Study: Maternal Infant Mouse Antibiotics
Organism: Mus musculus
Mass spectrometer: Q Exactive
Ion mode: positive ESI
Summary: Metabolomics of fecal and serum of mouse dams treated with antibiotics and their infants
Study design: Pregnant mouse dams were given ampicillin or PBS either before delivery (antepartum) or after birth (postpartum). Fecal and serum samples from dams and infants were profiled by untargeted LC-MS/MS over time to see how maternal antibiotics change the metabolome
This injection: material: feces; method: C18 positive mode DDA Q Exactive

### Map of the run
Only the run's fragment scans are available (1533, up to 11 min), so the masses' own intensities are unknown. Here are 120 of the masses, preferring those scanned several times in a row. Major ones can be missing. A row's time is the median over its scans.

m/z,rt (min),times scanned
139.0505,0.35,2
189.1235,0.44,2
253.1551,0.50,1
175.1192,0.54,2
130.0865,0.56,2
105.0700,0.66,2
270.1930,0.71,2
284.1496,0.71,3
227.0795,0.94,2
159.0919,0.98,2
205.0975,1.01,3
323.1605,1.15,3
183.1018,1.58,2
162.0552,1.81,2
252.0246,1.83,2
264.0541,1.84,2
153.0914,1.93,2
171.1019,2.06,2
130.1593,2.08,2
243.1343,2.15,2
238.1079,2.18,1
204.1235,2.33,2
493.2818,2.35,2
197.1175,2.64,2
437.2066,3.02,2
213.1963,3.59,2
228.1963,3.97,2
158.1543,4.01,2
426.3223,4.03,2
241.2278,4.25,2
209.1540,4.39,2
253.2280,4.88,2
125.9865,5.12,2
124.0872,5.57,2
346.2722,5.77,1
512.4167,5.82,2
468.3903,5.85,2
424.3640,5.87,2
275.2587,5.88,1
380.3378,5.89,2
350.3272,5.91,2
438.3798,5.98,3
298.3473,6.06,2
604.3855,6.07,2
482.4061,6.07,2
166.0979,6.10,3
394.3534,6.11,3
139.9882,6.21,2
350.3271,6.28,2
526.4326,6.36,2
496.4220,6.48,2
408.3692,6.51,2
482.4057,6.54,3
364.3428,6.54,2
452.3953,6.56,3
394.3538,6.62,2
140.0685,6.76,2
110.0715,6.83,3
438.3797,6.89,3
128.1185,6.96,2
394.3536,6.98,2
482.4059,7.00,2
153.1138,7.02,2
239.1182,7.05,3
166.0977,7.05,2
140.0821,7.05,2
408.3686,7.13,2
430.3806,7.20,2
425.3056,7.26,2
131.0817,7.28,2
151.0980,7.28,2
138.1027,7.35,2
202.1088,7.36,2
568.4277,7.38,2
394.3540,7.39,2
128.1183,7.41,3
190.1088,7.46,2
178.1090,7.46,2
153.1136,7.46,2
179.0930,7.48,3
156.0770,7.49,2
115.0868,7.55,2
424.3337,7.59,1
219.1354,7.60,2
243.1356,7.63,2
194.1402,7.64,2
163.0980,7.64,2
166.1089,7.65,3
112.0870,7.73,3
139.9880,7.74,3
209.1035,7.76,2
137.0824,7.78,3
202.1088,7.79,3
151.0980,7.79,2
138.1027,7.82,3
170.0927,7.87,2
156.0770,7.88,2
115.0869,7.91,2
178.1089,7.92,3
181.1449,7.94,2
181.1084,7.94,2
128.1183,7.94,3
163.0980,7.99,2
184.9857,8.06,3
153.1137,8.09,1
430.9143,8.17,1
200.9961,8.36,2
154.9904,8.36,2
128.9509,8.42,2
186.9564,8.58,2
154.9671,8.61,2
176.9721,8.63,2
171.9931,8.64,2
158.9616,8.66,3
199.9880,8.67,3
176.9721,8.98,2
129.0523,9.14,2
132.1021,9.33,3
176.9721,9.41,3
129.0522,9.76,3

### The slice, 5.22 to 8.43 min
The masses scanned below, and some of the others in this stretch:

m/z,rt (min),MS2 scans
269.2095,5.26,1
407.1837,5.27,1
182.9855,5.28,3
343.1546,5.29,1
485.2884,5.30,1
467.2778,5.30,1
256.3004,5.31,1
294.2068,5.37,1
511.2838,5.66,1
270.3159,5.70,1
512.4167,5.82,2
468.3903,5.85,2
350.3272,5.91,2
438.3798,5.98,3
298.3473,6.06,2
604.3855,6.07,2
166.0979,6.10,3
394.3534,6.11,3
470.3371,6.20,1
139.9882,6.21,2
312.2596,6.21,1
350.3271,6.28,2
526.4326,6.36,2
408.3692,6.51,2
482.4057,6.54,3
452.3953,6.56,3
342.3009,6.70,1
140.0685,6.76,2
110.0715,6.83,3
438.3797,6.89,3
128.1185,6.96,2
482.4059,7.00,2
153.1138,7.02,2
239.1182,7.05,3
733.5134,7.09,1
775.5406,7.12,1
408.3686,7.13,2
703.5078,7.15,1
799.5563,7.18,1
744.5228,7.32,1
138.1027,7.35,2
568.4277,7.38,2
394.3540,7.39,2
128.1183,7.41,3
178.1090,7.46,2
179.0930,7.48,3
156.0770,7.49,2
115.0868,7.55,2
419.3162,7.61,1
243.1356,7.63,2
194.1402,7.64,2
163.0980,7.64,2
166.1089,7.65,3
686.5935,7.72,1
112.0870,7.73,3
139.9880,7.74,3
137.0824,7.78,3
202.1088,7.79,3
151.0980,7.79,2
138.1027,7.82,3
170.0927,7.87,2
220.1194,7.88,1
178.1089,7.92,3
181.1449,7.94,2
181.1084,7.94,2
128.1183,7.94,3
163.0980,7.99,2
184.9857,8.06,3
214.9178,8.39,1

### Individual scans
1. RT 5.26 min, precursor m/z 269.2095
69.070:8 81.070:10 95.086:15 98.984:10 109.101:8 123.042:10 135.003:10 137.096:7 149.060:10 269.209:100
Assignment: Composition C14H30NaO3+; not identified further. This ion alone may not settle the call.

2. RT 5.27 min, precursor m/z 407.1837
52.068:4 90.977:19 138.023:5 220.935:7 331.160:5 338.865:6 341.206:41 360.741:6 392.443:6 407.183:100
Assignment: Composition C23H28NaO5+; not identified further. This ion alone may not settle the call.

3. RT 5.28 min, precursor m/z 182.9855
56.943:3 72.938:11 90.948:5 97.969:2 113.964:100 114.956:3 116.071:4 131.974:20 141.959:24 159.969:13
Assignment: Reads as inorganic or metal-containing ion.

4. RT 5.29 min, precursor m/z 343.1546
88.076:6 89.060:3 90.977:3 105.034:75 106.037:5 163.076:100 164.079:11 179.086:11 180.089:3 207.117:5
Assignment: Tentatively Di(propylene glycol) dibenzoate, CC(COCC(C)OC(=O)c1ccccc1)OC(=O)c1ccccc1 (C20H22O5, [M+H]+). Likely class: Benzene and substituted derivatives.
Chance of each structure for C20H22O5 [M+H]+: Di(propylene glycol) dibenzoate, CC(COCC(C)OC(=O)c1ccccc1)OC(=O)c1ccccc1 (0.59) | 2-(2-benzoyloxypropoxy)propyl benzoate, CC(COC(=O)c1ccccc1)OCC(C)OC(=O)c1ccccc1 (0.11) | 3-(3-benzoyloxypropoxy)propyl benzoate, O=C(OCCCOCCCOC(=O)c1ccccc1)c1ccccc1 (0.10) | 2-(1-benzoyloxypropan-2-yloxy)propyl benzoate, CC(COC(=O)c1ccccc1)OC(C)COC(=O)c1ccccc1 (0.09) | not listed (0.11)
Annotated peaks: 105.034: C7H5O+ | 163.076: C10H11O2+ (C10H12O3 lost) | 179.086: C14H11+ (C6H12O5 lost) | 207.117: C16H15+ (C4H8O5 lost)

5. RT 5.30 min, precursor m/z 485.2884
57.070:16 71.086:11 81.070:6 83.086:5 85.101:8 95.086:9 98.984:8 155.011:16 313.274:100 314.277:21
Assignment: Level 3: C22H45O9P | [M+H]+ | LPG 16:0 or isomer. Belongs to lysophosphatidylglycerol.
Annotated peaks: 155.011: C3H8O5P+ | 313.274: C19H37O3+ (C3H9O6P lost)

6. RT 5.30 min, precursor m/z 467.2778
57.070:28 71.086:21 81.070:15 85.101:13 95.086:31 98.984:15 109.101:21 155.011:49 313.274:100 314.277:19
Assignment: Elutes with scan 5, and together they fit one molecule, C22H45O9P, as [M+H]+ there and [M+H-H2O]+ here. So this ion is probably C22H44O8P+.
Annotated peaks: 57.070: C4H9+ | 71.086: C5H11+ | 81.070: C6H9+ | 85.101: C6H13+ | 95.086: C7H11+ | 98.984: H4O4P+ | 109.101: C8H13+ | 155.011: C3H8O5P+ | 313.274: C19H37O3+ (C3H7O5P lost)

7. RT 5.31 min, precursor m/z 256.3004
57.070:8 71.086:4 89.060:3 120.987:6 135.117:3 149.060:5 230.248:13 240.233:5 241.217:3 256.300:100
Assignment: Tentative composition C17H38N+.

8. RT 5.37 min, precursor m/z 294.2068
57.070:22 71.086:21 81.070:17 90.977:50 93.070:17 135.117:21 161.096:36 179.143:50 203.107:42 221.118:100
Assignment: C17H28NO3+; most likely C17H24O3 as [M+NH4]+. No structure assigned.
Annotated peaks: 57.070: C4H9+ | 71.086: C5H11+ | 81.070: C6H9+ | 93.070: C7H9+ | 135.117: C10H15+ (C7H13NO3 lost) | 161.096: C11H13O+ (C6H15NO2 lost) | 179.143: C12H19O+ (C5H9NO2 lost) | 221.118: C13H17O3+ (C4H11N lost)

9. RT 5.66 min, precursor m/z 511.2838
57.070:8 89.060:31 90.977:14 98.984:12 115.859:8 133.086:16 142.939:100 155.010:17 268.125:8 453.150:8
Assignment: By mass alone: 133.086 C6H13O3+, 89.060 C4H9O2+, 57.070 C4H9+.

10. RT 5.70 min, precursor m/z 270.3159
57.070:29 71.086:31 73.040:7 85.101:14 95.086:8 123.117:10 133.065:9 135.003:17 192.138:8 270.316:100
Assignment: Composition C18H40N+; not identified further.

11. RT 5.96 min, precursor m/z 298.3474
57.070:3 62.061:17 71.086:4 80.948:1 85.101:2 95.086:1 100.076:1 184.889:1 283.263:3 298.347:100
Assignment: Tentative composition C20H44N+. A better scan would help confirm this.

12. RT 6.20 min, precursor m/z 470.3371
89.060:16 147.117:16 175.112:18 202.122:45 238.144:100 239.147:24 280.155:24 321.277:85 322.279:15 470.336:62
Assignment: By mass alone: 147.117 C11H15+, 89.060 C4H9O2+.

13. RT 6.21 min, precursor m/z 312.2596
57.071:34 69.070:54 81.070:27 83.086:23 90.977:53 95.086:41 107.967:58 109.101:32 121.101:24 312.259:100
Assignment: By mass alone: 109.101 C8H13+, 95.086 C7H11+, 83.086 C6H11+, 81.070 C6H9+, 69.070 C5H9+.

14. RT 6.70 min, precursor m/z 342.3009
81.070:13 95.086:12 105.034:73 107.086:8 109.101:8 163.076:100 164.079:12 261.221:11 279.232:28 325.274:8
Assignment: Tentative composition C20H40NO3+.
Annotated peaks: 81.070: C6H9+ | 95.086: C7H11+ | 105.034: C7H5O+ | 107.086: C8H11+ | 109.101: C8H13+ | 261.221: C18H29O+ | 279.232: C18H31O2+ | 325.274: C20H37O3+ (NH3 lost)

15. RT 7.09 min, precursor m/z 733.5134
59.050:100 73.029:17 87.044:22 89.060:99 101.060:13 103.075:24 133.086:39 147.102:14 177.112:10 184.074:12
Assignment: By mass alone: 147.102 C7H15O3+, 133.086 C6H13O3+, 103.075 C5H11O2+, 101.060 C5H9O2+, 89.060 C4H9O2+, 87.044 C4H7O2+, 73.029 C3H5O2+, 59.050 C3H7O+. Ranked ion formulas (unconfirmed): C38H74N2O9P+ 0.25.

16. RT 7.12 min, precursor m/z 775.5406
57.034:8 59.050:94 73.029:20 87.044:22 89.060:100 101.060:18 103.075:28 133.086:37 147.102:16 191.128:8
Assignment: By mass alone: 147.102 C7H15O3+, 133.086 C6H13O3+, 103.075 C5H11O2+, 101.060 C5H9O2+, 89.060 C4H9O2+, 87.044 C4H7O2+, 73.029 C3H5O2+, 59.050 C3H7O+, 57.034 C3H5O+.

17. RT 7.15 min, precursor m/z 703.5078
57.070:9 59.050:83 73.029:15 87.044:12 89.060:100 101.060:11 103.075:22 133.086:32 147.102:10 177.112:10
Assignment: By mass alone: 147.102 C7H15O3+, 133.086 C6H13O3+, 103.075 C5H11O2+, 101.060 C5H9O2+, 89.060 C4H9O2+, 87.044 C4H7O2+, 73.029 C3H5O2+, 59.050 C3H7O+, 57.070 C4H9+.

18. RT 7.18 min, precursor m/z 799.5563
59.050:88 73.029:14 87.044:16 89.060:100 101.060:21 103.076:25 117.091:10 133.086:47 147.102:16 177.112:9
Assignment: By mass alone: 147.102 C7H15O3+, 133.086 C6H13O3+, 117.091 C6H13O2+, 103.076 C5H11O2+, 101.060 C5H9O2+, 89.060 C4H9O2+, 87.044 C4H7O2+, 73.029 C3H5O2+, 59.050 C3H7O+.

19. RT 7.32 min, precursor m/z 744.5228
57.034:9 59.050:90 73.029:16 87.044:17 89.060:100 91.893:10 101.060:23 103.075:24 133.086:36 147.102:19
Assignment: By mass alone: 147.102 C7H15O3+, 133.086 C6H13O3+, 103.075 C5H11O2+, 101.060 C5H9O2+, 89.060 C4H9O2+, 87.044 C4H7O2+, 73.029 C3H5O2+, 59.050 C3H7O+, 57.034 C3H5O+.

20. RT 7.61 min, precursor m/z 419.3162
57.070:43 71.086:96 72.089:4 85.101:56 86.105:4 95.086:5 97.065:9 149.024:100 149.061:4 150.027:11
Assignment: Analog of Diisooctyl phthalate (CC(C)CCCCCOC(=O)c1ccccc1C(=O)OCCCCCC(C)C); mass difference +28.0313, +C2H4. So [M+H]+ of C26H42O4. The link is tentative.
Annotated peaks: 57.070: C4H9+ | 71.086: C5H11+ | 85.101: C6H13+ | 95.086: C7H11+ | 149.024: C8H5O3+ | 149.061: C9H9O2+

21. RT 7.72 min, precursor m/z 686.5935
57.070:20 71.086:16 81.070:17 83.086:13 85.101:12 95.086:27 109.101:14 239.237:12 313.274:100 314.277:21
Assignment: Tentative composition C40H80NO7+.
Annotated peaks: 57.070: C4H9+ | 71.086: C5H11+ | 81.070: C6H9+ | 83.086: C6H11+ | 85.101: C6H13+ | 95.086: C7H11+ | 109.101: C8H13+ | 239.237: C16H31O+ | 313.274: C19H37O3+

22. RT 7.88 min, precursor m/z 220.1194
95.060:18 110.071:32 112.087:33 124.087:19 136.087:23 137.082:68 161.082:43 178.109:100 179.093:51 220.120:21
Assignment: Tentative composition C10H14N5O+.
Annotated peaks: 95.060: C5H7N2+ (C5H7N3O lost) | 110.071: C5H8N3+ (C5H6N2O lost) | 112.087: C5H10N3+ (C5H4N2O lost) | 124.087: C6H10N3+ (C4H4N2O lost) | 136.087: C7H10N3+ (C3H4N2O lost) | 137.082: C6H9N4+ (C4H5NO lost) | 161.082: C8H9N4+ (C2H5NO lost) | 178.109: C8H12N5+ (C2H2O lost) | 179.093: C8H11N4O+ (C2H3N lost) | 220.120: C10H14N5O+ precursor

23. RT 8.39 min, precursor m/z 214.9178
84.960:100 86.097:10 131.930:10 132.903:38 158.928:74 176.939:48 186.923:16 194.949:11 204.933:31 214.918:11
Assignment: Reads as inorganic or metal-containing ion.

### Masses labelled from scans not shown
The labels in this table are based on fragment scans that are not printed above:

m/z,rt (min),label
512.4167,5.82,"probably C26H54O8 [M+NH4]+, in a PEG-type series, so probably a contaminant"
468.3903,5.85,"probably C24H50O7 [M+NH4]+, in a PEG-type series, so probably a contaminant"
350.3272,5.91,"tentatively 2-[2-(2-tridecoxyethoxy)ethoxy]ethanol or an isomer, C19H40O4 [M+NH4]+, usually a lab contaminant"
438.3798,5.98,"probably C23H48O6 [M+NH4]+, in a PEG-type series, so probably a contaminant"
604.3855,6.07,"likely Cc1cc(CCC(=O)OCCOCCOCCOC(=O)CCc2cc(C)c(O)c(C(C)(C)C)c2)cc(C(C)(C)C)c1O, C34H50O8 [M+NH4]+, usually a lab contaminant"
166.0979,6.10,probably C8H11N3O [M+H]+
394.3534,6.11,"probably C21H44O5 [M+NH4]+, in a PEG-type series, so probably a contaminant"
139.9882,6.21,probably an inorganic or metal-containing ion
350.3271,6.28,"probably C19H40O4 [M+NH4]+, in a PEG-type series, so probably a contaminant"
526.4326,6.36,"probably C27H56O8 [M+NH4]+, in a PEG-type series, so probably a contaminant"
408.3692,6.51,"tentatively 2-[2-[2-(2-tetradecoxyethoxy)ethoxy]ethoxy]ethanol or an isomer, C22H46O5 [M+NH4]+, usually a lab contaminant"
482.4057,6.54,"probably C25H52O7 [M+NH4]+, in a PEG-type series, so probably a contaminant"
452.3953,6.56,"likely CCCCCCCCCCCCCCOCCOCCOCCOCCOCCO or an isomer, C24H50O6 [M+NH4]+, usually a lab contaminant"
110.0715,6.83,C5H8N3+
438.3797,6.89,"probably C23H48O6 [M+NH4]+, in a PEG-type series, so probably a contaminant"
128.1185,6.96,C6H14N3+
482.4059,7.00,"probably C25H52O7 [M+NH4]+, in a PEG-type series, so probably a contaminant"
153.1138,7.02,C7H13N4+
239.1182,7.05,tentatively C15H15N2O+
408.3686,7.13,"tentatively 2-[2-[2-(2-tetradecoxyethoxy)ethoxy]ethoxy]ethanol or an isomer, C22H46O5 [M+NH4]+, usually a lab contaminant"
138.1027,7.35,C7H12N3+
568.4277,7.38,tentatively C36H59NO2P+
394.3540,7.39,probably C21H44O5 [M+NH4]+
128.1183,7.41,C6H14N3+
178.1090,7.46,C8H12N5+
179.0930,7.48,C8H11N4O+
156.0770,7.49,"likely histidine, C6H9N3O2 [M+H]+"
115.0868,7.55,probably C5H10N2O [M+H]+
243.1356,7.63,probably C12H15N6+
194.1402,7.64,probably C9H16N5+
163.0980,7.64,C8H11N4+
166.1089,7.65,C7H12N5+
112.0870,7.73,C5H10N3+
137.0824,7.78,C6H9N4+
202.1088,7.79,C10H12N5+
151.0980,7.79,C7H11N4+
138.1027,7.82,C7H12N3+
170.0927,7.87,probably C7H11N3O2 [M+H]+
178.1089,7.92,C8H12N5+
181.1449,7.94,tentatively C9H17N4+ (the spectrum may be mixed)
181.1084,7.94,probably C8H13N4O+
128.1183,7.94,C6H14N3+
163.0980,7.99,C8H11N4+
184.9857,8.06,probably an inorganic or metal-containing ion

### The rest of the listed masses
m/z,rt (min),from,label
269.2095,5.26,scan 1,probably C14H30NaO3+
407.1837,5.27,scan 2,probably C23H28NaO5+
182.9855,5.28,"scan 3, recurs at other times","probably an inorganic or metal-containing ion (perhaps background, or a peak's tail)"
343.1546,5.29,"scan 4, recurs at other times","tentatively Di(propylene glycol) dibenzoate, C20H22O5 [M+H]+, usually a lab contaminant (perhaps background, or a peak's tail)"
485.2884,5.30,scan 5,"tentatively LPG 16:0 or an isomer, C22H45O9P [M+H]+"
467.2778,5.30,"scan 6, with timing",probably [M+H-H2O]+ of the molecule that gives 485.2884 (tentatively LPG 16:0 or an isomer)
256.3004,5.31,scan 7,tentatively C17H38N+
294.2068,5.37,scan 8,probably C17H24O3 [M+NH4]+
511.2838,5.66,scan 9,unknown
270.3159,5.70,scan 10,probably C18H40N+
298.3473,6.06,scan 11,tentatively C20H44N+
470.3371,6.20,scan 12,unknown
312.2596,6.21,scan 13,unknown
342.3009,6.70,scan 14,tentatively C20H40NO3+
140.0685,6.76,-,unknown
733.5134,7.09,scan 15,unknown
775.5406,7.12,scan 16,unknown
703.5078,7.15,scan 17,unknown
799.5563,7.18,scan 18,unknown
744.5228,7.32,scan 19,unknown
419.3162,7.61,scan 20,probably C26H42O4 [M+H]+
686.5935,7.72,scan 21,tentatively C40H80NO7+
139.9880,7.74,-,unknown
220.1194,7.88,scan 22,tentatively C10H14N5O+
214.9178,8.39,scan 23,probably an inorganic or metal-containing ion

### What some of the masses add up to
- At 5.30 min, 2 masses probably come from one molecule, tentatively LPG 16:0 or an isomer (C22H45O9P): 485.2884 [M+H]+ and 467.2778 [M+H-H2O]+.